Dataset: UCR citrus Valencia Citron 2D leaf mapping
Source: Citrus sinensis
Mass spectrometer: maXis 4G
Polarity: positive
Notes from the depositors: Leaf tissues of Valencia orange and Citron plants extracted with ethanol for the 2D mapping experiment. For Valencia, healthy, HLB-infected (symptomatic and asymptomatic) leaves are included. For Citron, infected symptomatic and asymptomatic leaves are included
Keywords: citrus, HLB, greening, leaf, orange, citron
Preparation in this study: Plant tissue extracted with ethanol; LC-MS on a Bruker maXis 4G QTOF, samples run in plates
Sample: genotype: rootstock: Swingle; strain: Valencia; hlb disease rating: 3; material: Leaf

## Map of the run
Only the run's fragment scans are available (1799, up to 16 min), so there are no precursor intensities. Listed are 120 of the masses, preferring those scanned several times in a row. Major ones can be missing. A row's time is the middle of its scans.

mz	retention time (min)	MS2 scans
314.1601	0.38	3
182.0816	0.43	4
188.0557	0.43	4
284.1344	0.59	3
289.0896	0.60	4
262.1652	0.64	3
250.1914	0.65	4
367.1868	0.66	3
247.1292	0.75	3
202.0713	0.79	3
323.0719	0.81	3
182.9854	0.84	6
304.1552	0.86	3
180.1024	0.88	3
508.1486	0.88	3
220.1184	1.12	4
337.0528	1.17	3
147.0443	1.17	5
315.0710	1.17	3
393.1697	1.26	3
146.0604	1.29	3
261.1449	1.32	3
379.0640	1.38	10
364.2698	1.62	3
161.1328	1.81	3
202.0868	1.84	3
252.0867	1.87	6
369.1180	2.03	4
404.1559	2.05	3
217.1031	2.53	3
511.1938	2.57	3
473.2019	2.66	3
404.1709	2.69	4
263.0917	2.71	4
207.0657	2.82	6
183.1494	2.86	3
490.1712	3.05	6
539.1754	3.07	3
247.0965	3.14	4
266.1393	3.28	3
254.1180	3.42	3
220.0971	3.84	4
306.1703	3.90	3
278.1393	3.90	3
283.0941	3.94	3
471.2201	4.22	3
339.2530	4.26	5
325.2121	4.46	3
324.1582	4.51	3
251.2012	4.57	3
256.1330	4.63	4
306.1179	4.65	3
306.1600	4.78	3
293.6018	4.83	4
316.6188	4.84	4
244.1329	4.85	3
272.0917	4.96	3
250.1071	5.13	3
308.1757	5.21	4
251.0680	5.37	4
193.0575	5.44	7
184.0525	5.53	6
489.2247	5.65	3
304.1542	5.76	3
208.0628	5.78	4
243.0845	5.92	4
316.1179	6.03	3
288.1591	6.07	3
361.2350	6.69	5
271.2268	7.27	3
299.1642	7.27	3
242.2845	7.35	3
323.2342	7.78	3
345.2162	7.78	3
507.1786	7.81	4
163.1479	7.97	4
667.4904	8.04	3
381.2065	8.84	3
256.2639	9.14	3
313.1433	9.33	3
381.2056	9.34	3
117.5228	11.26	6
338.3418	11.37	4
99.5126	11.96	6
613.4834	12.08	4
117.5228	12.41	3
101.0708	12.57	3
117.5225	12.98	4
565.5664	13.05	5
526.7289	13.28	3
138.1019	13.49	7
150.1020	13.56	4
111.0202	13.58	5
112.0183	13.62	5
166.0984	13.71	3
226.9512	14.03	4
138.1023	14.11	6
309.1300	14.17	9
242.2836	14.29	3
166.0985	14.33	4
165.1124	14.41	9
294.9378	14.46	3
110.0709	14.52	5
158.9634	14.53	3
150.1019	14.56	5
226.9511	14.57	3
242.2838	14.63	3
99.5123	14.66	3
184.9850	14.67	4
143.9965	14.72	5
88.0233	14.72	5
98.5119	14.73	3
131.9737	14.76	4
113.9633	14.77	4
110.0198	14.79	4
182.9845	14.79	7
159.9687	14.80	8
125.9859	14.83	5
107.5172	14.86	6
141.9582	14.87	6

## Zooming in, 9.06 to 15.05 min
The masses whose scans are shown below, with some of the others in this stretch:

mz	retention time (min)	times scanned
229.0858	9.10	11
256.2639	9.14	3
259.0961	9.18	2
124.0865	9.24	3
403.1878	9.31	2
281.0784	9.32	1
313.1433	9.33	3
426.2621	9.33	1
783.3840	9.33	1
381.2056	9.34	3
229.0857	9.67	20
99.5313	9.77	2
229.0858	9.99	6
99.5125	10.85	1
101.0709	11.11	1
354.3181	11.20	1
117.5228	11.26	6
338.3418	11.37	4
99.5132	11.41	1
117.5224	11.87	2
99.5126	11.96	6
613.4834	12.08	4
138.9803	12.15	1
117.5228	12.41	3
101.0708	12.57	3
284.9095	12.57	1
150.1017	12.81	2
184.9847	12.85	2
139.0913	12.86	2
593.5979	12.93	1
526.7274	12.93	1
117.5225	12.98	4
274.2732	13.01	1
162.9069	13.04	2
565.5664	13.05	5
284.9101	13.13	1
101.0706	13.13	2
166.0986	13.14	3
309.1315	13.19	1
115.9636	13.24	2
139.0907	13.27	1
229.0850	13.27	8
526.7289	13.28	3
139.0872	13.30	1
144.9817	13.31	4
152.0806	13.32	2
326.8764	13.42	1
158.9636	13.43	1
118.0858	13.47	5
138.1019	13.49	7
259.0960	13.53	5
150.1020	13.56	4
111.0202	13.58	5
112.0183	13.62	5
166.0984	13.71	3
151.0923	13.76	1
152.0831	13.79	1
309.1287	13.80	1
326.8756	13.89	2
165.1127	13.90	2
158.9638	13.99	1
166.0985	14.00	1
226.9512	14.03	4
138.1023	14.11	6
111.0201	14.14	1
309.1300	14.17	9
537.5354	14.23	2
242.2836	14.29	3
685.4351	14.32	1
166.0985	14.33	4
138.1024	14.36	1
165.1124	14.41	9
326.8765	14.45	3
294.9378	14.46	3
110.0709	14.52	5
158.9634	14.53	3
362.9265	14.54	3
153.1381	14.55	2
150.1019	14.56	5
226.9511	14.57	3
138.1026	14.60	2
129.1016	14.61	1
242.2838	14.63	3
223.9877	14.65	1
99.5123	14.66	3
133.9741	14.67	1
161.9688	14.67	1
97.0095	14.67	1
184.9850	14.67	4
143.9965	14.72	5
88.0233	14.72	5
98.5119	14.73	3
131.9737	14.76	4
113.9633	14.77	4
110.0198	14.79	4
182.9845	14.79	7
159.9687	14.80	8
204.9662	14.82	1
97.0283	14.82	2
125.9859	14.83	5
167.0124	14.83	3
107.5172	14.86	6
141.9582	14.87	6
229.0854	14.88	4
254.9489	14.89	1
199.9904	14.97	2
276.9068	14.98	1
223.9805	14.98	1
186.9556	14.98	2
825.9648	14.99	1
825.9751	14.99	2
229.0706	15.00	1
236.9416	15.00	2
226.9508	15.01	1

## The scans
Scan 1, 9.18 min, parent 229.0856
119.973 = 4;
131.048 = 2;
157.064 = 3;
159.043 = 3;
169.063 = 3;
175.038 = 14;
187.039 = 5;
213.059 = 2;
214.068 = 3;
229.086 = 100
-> Composition C14H13O3+; not identified further.

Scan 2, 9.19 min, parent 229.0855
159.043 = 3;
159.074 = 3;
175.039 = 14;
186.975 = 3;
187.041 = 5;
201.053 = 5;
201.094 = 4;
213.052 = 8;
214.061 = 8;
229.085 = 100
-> Composition C14H13O3+; not identified further.

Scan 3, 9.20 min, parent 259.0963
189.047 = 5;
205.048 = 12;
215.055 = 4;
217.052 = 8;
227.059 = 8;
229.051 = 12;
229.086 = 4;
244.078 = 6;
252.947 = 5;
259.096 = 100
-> Composition C15H15O4+; not identified further.

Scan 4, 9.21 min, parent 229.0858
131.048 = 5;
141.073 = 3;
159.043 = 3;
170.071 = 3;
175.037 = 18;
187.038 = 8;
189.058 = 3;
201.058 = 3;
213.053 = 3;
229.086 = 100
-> Composition C14H13O3+; not identified further.

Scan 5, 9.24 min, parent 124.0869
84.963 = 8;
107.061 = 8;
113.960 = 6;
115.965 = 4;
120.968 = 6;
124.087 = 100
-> Likely formula C6H9N3 ([M+H]+, ion C6H10N3+).

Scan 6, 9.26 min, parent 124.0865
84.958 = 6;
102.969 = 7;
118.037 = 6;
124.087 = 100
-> Best ion formula, uncertain: C6H10N3+. A better scan would help confirm this.

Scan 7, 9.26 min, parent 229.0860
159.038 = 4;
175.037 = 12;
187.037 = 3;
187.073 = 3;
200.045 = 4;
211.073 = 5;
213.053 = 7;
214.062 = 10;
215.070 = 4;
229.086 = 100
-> Composition C14H13O3+; not identified further.

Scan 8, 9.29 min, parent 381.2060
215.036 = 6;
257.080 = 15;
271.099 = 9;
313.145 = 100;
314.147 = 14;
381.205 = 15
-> Likely formula C24H28O4 ([M+H]+, ion C24H29O4+).
Candidates for C24H28O4 [M+H]+, with the chance of each: Ponfolin, C=CC(C)(C)Oc1c2c(c(C(C)(C)C=C)c3oc(=O)ccc13)OC(C)(C)C=C2 (0.48) | Clausarin, C=CC(C)(C)c1cc2c(O)c3c(c(C(C)(C)C=C)c2oc1=O)OC(C)(C)C=C3 (0.06) | none of these (0.46)
Annotated peaks: 381.205 = precursor | 313.145 = C19H21O4+ (C5H8 lost) | 271.099 = C16H15O4+ | 257.080 = C15H13O4+ | 215.036 = C12H7O4+

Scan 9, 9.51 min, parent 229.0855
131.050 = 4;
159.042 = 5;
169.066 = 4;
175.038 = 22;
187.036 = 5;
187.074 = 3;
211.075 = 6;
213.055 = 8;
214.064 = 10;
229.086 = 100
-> Composition C14H13O3+; not identified further.
Candidates for C14H12O3 [M+H]+, with the chance of each: Seselin, CC1(C)C=Cc2c(ccc3ccc(=O)oc23)O1 (0.23) | 2,2-dimethylpyrano[3,2-c]chromen-5-one, CC1(C)C=Cc2c(c3ccccc3oc2=O)O1 (0.06) | none of these (0.71)
Annotated peaks: 229.086 = precursor | 213.055 = C13H9O3+ (CH4 lost) | 211.075 = C14H11O2+ (H2O lost) | 175.038 = C10H7O3+ (C4H6 lost) | 169.066 = C12H9O+ (C2H4O2 lost) | 131.050 = C9H7O+ (C5H6O2 lost)

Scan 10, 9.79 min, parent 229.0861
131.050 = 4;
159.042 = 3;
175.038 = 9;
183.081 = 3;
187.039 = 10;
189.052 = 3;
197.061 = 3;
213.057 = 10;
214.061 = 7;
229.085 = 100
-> Composition C14H13O3+; not identified further.
Annotated peaks: 229.085 = precursor | 213.057 = C13H9O3+ (CH4 lost) | 197.061 = C13H9O2+ (CH4O lost) | 187.039 = C11H7O3+ (C3H6 lost) | 183.081 = C13H11O+ (CH2O2 lost) | 175.038 = C10H7O3+ (C4H6 lost) | 131.050 = C9H7O+ (C5H6O2 lost)

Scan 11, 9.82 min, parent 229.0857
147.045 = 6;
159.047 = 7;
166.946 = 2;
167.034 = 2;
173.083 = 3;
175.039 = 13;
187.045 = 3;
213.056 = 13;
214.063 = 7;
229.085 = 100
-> Composition C14H13O3+; not identified further.
Candidates, with the chance of each: Marmesin, CC(C)(O)C1Cc2cc3ccc(=O)oc3cc2O1 as [M+H-H2O]+ (0.24) | angenomalin, C=C(C)C1Cc2c(ccc3ccc(=O)oc23)O1 as [M+H]+ (0.06) | none of these (0.70)
Annotated peaks: 229.085 = precursor | 213.056 = C13H9O3+ (CH4 lost) | 175.039 = C10H7O3+ (C4H6 lost) | 147.045 = C9H7O2+ (C5H6O lost)

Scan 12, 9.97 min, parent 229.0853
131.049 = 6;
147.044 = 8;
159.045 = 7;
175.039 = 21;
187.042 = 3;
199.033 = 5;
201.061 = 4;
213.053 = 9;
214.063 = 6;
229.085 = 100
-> Composition C14H13O3+; not identified further.
Candidates, with the chance of each: Marmesin, CC(C)(O)C1Cc2cc3ccc(=O)oc3cc2O1 as [M+H-H2O]+ (0.23) | Aegelinol, CC1(C)Oc2cc3oc(=O)ccc3cc2CC1O as [M+H-H2O]+ (0.05) | 2-prop-1-en-2-yl-2,3-dihydrofuro[2,3-g]chromen-6-one, C=C(C)C1Cc2cc3oc(=O)ccc3cc2O1 as [M+H]+ (0.03) | 2,2-dimethylpyrano[3,2-h]chromen-9-one, CC1(C)C=Cc2ccc3ccc(=O)oc3c2O1 as [M+H]+ (0.03) | none of these (0.66)
Annotated peaks: 229.085 = precursor | 213.053 = C13H9O3+ (CH4 lost) | 175.039 = C10H7O3+ (C4H6 lost) | 159.045 = C10H7O2+ (C4H6O lost) | 147.044 = C9H7O2+ (C5H6O lost) | 131.049 = C9H7O+ (C5H6O2 lost)

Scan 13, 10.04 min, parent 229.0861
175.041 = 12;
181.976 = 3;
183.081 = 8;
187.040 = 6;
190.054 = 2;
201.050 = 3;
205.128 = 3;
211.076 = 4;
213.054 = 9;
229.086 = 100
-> Composition C14H13O3+; not identified further.
Candidates, with the chance of each: Marmesin, CC(C)(O)C1Cc2cc3ccc(=O)oc3cc2O1 as [M+H-H2O]+ (0.12) | Seselin, CC1(C)C=Cc2c(ccc3ccc(=O)oc23)O1 as [M+H]+ (0.11) | 2-prop-1-en-2-yl-2,3-dihydrofuro[2,3-g]chromen-6-one, C=C(C)C1Cc2cc3oc(=O)ccc3cc2O1 as [M+H]+ (0.04) | none of these (0.73)
Annotated peaks: 229.086 = precursor | 213.054 = C13H9O3+ (CH4 lost) | 211.076 = C14H11O2+ (H2O lost) | 187.040 = C11H7O3+ (C3H6 lost) | 183.081 = C13H11O+ (CH2O2 lost) | 175.041 = C10H7O3+ (C4H6 lost)

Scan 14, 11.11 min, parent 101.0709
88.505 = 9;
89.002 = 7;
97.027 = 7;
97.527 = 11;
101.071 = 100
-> Best ion formula, uncertain: C4H9N2O+.

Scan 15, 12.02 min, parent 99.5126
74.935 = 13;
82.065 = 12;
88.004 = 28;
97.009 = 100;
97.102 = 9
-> Unknown.

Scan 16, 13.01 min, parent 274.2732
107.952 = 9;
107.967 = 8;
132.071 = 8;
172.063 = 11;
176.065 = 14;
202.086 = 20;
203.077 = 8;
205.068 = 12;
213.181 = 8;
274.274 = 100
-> Best ion formula, uncertain: C16H36NO2+. A better scan would help confirm this.

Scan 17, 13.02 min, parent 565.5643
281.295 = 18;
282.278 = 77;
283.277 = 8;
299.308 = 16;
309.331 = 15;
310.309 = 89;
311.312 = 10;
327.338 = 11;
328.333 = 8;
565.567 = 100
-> Likely N-[2-(hexadecanoylamino)ethyl]octadecanamide, CCCCCCCCCCCCCCCCCC(=O)NCCNC(=O)CCCCCCCCCCCCCCC or a close isomer (C36H72N2O2, [M+H]+).
Annotated peaks: 565.567 = precursor | 327.338 = C20H43N2O+ | 310.309 = C20H40NO+ | 299.308 = C18H39N2O+ | 283.277 = C17H35N2O+ | 282.278 = C18H36NO+ | 281.295 = C18H37N2+

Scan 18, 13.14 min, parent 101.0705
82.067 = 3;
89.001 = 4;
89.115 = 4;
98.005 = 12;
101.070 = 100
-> Best ion formula, uncertain: C4H9N2O+. A better scan would help confirm this.

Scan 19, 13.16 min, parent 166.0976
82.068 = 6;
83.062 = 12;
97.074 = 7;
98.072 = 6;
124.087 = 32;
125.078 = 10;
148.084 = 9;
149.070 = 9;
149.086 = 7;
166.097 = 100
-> Likely formula C8H11N3O ([M+H]+, ion C8H12N3O+).
Candidates for C8H11N3O [M+H]+, with the chance of each: CC(=O)Nc1cc(C)cc(N)n1 (in silico) (0.04) | CC(=O)Nc1nc(N)ccc1C (in silico) (0.03) | CC(=O)Nc1ccc(C)c(N)n1 (in silico) (0.03) | none of these (0.90)
Annotated peaks: 166.097 = precursor | 149.070 = C8H9N2O+ (NH3 lost) | 124.087 = C6H10N3+ (C2H2O lost) | 98.072 = C4H8N3+ (C4H4O lost) | 83.062 = C4H7N2+ (C4H5NO lost)

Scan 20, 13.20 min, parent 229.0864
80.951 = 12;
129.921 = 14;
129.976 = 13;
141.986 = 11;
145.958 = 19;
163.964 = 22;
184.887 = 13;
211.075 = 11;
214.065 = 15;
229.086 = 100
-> Best ion formula, uncertain: C14H13O3+. Much of the strong signal is not assigned to this ion.

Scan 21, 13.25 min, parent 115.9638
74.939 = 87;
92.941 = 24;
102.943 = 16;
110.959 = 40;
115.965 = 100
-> Reads as inorganic or metal-containing ion. A better scan would help confirm this.

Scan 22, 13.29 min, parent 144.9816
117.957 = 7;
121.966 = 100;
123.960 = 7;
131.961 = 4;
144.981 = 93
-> Reads as inorganic or metal-containing ion.

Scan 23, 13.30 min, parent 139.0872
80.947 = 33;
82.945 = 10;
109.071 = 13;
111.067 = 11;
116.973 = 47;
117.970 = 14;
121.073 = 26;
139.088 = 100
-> Best ion formula, uncertain: C7H11N2O+. A better scan would help confirm this.

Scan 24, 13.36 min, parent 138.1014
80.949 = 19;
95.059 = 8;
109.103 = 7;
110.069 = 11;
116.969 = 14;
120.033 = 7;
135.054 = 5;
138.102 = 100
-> Best ion formula, uncertain: C7H12N3+. A better scan would help confirm this.

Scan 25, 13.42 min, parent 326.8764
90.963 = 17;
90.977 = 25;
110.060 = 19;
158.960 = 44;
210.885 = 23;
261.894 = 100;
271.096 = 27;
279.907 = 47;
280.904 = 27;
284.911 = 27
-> Reads as inorganic or metal-containing ion. A better scan would help confirm this.

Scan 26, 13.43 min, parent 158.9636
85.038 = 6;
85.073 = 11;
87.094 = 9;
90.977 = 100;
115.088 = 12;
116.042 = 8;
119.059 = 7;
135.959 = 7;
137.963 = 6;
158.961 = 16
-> Reads as salt cluster ion. A better scan would help confirm this.

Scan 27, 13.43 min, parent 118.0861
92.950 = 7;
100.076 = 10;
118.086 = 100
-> Best ion formula, uncertain: C5H12NO2+. A better scan would help confirm this.
Annotated peaks: 118.086 = precursor | 100.076 = C5H10NO+ (H2O lost)

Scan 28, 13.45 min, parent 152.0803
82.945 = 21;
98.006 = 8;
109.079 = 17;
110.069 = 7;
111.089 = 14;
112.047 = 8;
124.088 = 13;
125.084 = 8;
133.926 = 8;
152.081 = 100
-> Best ion formula, uncertain: C7H10N3O+. A better scan would help confirm this.

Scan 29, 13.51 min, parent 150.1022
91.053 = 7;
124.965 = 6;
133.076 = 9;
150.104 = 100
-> Likely formula C8H11N3 ([M+H]+, ion C8H12N3+).
Candidates for C8H11N3 [M+H]+, with the chance of each: N'-amino-2-phenylethanimidamide, NN=C(N)Cc1ccccc1 (0.09) | 3a,7a-dihydro-1H-indazol-7-ylmethanamine, NCC1=CC=CC2C=NNC12 (0.08) | none of these (0.83)
Annotated peaks: 150.104 = precursor | 133.076 = C8H9N2+ (NH3 lost) | 91.053 = C7H7+ (CH5N3 lost)

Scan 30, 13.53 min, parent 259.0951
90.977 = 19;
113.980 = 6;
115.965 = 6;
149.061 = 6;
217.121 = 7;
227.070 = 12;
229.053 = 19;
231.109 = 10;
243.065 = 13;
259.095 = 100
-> Composition C15H15O4+; not identified further. A better scan would help confirm this.

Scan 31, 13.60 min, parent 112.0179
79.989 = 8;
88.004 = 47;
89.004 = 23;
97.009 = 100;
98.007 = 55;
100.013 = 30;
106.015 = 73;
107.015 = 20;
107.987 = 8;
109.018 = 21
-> Unassigned.

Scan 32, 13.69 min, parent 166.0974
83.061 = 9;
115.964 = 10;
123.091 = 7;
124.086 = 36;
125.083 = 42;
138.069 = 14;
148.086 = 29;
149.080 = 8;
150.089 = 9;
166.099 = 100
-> Likely formula C8H11N3O ([M+H]+, ion C8H12N3O+).
Candidates for C8H11N3O [M+H]+, with the chance of each: N-(4,6-dimethylpyrimidin-2-yl)acetamide, CC(=O)Nc1nc(C)cc(C)n1 (0.35) | N-(2,4-diaminophenyl)acetamide, CC(=O)Nc1ccc(N)cc1N (0.05) | none of these (0.60)
Annotated peaks: 166.099 = precursor | 148.086 = C8H10N3+ (H2O lost) | 124.086 = C6H10N3+ (C2H2O lost) | 123.091 = C7H11N2+ (HNCO lost) | 83.061 = C4H7N2+ (C4H5NO lost)

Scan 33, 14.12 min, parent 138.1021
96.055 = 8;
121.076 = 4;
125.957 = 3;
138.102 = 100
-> Likely formula C7H11N3 ([M+H]+, ion C7H12N3+). Likely class: Organonitrogen compounds.
Candidates for C7H11N3 [M+H]+, with the chance of each: Isaxonine, CC(C)Nc1ncccn1 (0.39) | none of these (0.61)
Annotated peaks: 138.102 = precursor | 121.076 = C7H9N2+ (NH3 lost) | 96.055 = C4H6N3+ (C3H6 lost)

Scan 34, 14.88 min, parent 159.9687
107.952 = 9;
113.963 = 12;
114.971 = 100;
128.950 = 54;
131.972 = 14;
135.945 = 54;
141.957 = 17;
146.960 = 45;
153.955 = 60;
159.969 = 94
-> Reads as inorganic or metal-containing ion.

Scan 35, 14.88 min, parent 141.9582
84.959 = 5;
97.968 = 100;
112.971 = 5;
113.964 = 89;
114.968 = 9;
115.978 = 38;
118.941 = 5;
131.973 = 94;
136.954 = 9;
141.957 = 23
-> Reads as inorganic or metal-containing ion.

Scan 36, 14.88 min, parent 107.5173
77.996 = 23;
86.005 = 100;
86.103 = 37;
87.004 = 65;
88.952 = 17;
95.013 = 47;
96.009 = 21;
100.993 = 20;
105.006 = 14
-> Unknown.

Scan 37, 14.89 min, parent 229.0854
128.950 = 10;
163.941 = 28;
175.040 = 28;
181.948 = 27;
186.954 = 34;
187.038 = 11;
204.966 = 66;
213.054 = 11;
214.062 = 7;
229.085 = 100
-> Likely formula C14H12O3 ([M+H]+, ion C14H13O3+). Much of the strong signal is not assigned to this ion.

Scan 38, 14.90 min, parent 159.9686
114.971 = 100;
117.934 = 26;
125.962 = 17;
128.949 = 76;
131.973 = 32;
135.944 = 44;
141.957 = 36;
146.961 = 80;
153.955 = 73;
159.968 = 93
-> Reads as inorganic or metal-containing ion.

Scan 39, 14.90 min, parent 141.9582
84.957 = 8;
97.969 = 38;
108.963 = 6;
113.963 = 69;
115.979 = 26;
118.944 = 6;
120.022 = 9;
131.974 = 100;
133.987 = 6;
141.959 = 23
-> Reads as inorganic or metal-containing ion.

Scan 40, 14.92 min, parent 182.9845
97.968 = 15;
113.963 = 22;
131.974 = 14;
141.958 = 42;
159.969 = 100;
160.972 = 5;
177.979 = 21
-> Reads as inorganic or metal-containing ion.

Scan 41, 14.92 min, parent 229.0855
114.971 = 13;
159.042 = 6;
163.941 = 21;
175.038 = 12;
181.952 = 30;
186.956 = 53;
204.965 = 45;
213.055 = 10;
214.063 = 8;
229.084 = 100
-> Likely formula C14H12O3 ([M+H]+, ion C14H13O3+). Much of the strong signal is not assigned to this ion.

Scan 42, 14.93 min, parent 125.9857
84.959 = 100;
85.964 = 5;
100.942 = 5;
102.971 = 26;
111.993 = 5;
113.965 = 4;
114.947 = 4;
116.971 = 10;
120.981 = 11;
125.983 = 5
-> Reads as inorganic or metal-containing ion.

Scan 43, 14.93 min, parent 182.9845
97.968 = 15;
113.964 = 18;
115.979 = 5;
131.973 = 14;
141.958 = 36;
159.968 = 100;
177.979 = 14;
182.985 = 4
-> Reads as inorganic or metal-containing ion.

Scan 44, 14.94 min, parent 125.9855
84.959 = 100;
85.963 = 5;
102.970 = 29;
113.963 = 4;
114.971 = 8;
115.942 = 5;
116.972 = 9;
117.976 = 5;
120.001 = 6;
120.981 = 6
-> Probably not a sample metabolite as such: calcium adduct ion, CaC3H4NO2+.

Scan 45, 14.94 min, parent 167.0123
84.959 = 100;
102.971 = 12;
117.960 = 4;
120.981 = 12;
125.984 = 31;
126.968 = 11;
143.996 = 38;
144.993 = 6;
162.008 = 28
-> Reads as inorganic or metal-containing ion.

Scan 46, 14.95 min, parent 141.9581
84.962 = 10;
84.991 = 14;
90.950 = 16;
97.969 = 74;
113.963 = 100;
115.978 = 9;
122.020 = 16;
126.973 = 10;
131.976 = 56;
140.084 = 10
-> Reads as inorganic or metal-containing ion.

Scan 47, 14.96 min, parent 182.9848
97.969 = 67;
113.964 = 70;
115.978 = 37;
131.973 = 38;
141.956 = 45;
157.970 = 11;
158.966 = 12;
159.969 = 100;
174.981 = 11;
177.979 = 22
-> Reads as inorganic or metal-containing ion.

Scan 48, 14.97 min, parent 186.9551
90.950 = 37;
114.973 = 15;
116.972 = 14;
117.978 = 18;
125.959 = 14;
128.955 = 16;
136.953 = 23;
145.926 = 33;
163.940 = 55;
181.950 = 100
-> Reads as inorganic or metal-containing ion. A better scan would help confirm this.

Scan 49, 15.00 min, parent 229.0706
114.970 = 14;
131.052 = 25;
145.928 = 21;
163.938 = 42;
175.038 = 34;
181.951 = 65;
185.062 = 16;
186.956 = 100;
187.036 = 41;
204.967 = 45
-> Mass differences fit 3 H2O to 175.038.

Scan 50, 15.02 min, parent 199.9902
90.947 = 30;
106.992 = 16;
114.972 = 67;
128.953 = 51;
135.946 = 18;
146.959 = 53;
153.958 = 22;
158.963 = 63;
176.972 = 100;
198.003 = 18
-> Reads as inorganic or metal-containing ion.

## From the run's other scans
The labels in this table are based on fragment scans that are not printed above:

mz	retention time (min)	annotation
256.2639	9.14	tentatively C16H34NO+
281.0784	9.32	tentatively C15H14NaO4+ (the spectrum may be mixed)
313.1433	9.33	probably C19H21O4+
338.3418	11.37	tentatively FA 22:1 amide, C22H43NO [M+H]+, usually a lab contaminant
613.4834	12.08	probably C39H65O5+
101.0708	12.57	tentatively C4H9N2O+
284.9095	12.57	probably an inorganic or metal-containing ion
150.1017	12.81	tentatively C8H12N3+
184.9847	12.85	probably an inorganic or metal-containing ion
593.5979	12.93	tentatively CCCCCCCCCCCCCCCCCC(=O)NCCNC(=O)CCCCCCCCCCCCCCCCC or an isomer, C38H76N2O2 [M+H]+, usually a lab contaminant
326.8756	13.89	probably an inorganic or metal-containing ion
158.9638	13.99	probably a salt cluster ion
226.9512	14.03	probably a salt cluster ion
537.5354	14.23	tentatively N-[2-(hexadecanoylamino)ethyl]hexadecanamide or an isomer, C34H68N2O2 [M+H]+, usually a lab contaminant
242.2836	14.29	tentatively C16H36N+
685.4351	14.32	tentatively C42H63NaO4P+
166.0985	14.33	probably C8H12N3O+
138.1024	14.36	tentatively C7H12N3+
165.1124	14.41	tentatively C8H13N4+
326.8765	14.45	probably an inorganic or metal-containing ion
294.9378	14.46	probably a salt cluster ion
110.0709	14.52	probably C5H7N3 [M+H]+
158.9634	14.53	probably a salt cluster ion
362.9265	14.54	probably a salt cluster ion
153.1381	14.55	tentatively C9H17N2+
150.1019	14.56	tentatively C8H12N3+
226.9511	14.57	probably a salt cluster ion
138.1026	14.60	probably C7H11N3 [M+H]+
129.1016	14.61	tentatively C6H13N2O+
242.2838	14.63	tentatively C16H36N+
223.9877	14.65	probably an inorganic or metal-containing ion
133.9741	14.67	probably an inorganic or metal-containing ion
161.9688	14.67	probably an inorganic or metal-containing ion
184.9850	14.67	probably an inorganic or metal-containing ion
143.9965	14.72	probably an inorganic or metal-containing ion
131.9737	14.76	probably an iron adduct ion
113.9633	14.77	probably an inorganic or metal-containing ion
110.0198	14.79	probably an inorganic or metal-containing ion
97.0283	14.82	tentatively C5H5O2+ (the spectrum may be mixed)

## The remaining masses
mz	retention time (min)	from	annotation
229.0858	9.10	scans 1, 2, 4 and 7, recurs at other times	probably C14H13O3+ (perhaps background, or a peak's tail)
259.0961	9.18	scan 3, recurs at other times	probably C15H15O4+ (perhaps background, or a peak's tail)
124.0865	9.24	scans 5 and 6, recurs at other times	probably C6H9N3 [M+H]+ (perhaps background, or a peak's tail)
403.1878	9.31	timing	probably [M+Na]+ of the molecule that gives 381.2056 (C24H28O4)
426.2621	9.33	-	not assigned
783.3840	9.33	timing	probably [2M+Na]+ of the molecule that gives 381.2056 (C24H28O4)
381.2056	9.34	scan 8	probably C24H28O4 [M+H]+
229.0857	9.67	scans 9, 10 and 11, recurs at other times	C14H13O3+ (perhaps background, or a peak's tail)
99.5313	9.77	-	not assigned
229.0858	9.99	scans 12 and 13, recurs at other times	C14H13O3+ (perhaps background, or a peak's tail)
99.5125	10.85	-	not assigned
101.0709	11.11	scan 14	tentatively C4H9N2O+
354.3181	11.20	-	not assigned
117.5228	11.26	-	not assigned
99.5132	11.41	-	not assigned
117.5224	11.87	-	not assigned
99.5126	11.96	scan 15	not assigned
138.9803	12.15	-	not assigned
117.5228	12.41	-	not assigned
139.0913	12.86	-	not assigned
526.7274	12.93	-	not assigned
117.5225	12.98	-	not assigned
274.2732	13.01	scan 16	tentatively C16H36NO2+
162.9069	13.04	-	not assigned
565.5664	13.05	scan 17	likely N-[2-(hexadecanoylamino)ethyl]octadecanamide or an isomer, C36H72N2O2 [M+H]+, usually a lab contaminant
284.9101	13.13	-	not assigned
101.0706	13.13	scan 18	tentatively C4H9N2O+
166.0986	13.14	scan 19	probably C8H11N3O [M+H]+
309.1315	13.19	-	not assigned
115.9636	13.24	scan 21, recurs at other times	probably an inorganic or metal-containing ion (perhaps background, or a peak's tail)
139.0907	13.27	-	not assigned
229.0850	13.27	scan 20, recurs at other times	tentatively C14H13O3+ (the spectrum may be mixed) (perhaps background, or a peak's tail)
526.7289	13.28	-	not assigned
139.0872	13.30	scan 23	tentatively C7H11N2O+
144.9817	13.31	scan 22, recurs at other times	probably an inorganic or metal-containing ion (perhaps background, or a peak's tail)
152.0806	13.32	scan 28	tentatively C7H10N3O+
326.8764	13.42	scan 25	probably an inorganic or metal-containing ion
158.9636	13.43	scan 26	probably a salt cluster ion
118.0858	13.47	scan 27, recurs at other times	tentatively C5H12NO2+ (perhaps background, or a peak's tail)
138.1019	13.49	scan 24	tentatively C7H12N3+
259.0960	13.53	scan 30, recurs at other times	probably C15H15O4+ (perhaps background, or a peak's tail)
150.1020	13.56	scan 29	probably C8H11N3 [M+H]+
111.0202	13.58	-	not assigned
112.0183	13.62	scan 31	not assigned
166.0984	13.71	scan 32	probably C8H11N3O [M+H]+
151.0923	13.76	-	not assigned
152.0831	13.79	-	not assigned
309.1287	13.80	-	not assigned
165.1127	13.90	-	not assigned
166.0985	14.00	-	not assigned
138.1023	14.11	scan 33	probably C7H11N3 [M+H]+
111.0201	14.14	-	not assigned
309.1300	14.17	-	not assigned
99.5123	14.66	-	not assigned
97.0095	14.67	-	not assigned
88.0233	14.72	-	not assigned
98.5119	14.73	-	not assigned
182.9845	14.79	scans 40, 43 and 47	probably an inorganic or metal-containing ion
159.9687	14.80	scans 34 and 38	probably an inorganic or metal-containing ion
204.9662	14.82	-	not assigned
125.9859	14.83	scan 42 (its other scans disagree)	probably an inorganic or metal-containing ion
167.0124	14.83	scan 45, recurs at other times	probably an inorganic or metal-containing ion (perhaps background, or a peak's tail)
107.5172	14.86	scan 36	not assigned
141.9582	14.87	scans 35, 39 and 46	probably an inorganic or metal-containing ion
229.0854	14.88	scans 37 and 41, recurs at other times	probably C14H12O3 [M+H]+ (the spectrum may be mixed) (perhaps background, or a peak's tail)
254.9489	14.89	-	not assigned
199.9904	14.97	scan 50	probably an inorganic or metal-containing ion
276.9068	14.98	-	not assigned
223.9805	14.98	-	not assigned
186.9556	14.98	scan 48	probably an inorganic or metal-containing ion
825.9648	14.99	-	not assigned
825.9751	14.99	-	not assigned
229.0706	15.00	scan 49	not assigned
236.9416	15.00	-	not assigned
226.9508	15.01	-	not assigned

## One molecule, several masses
- At 9.34 min, 3 masses probably come from one molecule, C24H28O4: 381.2056 [M+H]+, 403.1878 [M+Na]+ and 783.3840 [2M+Na]+.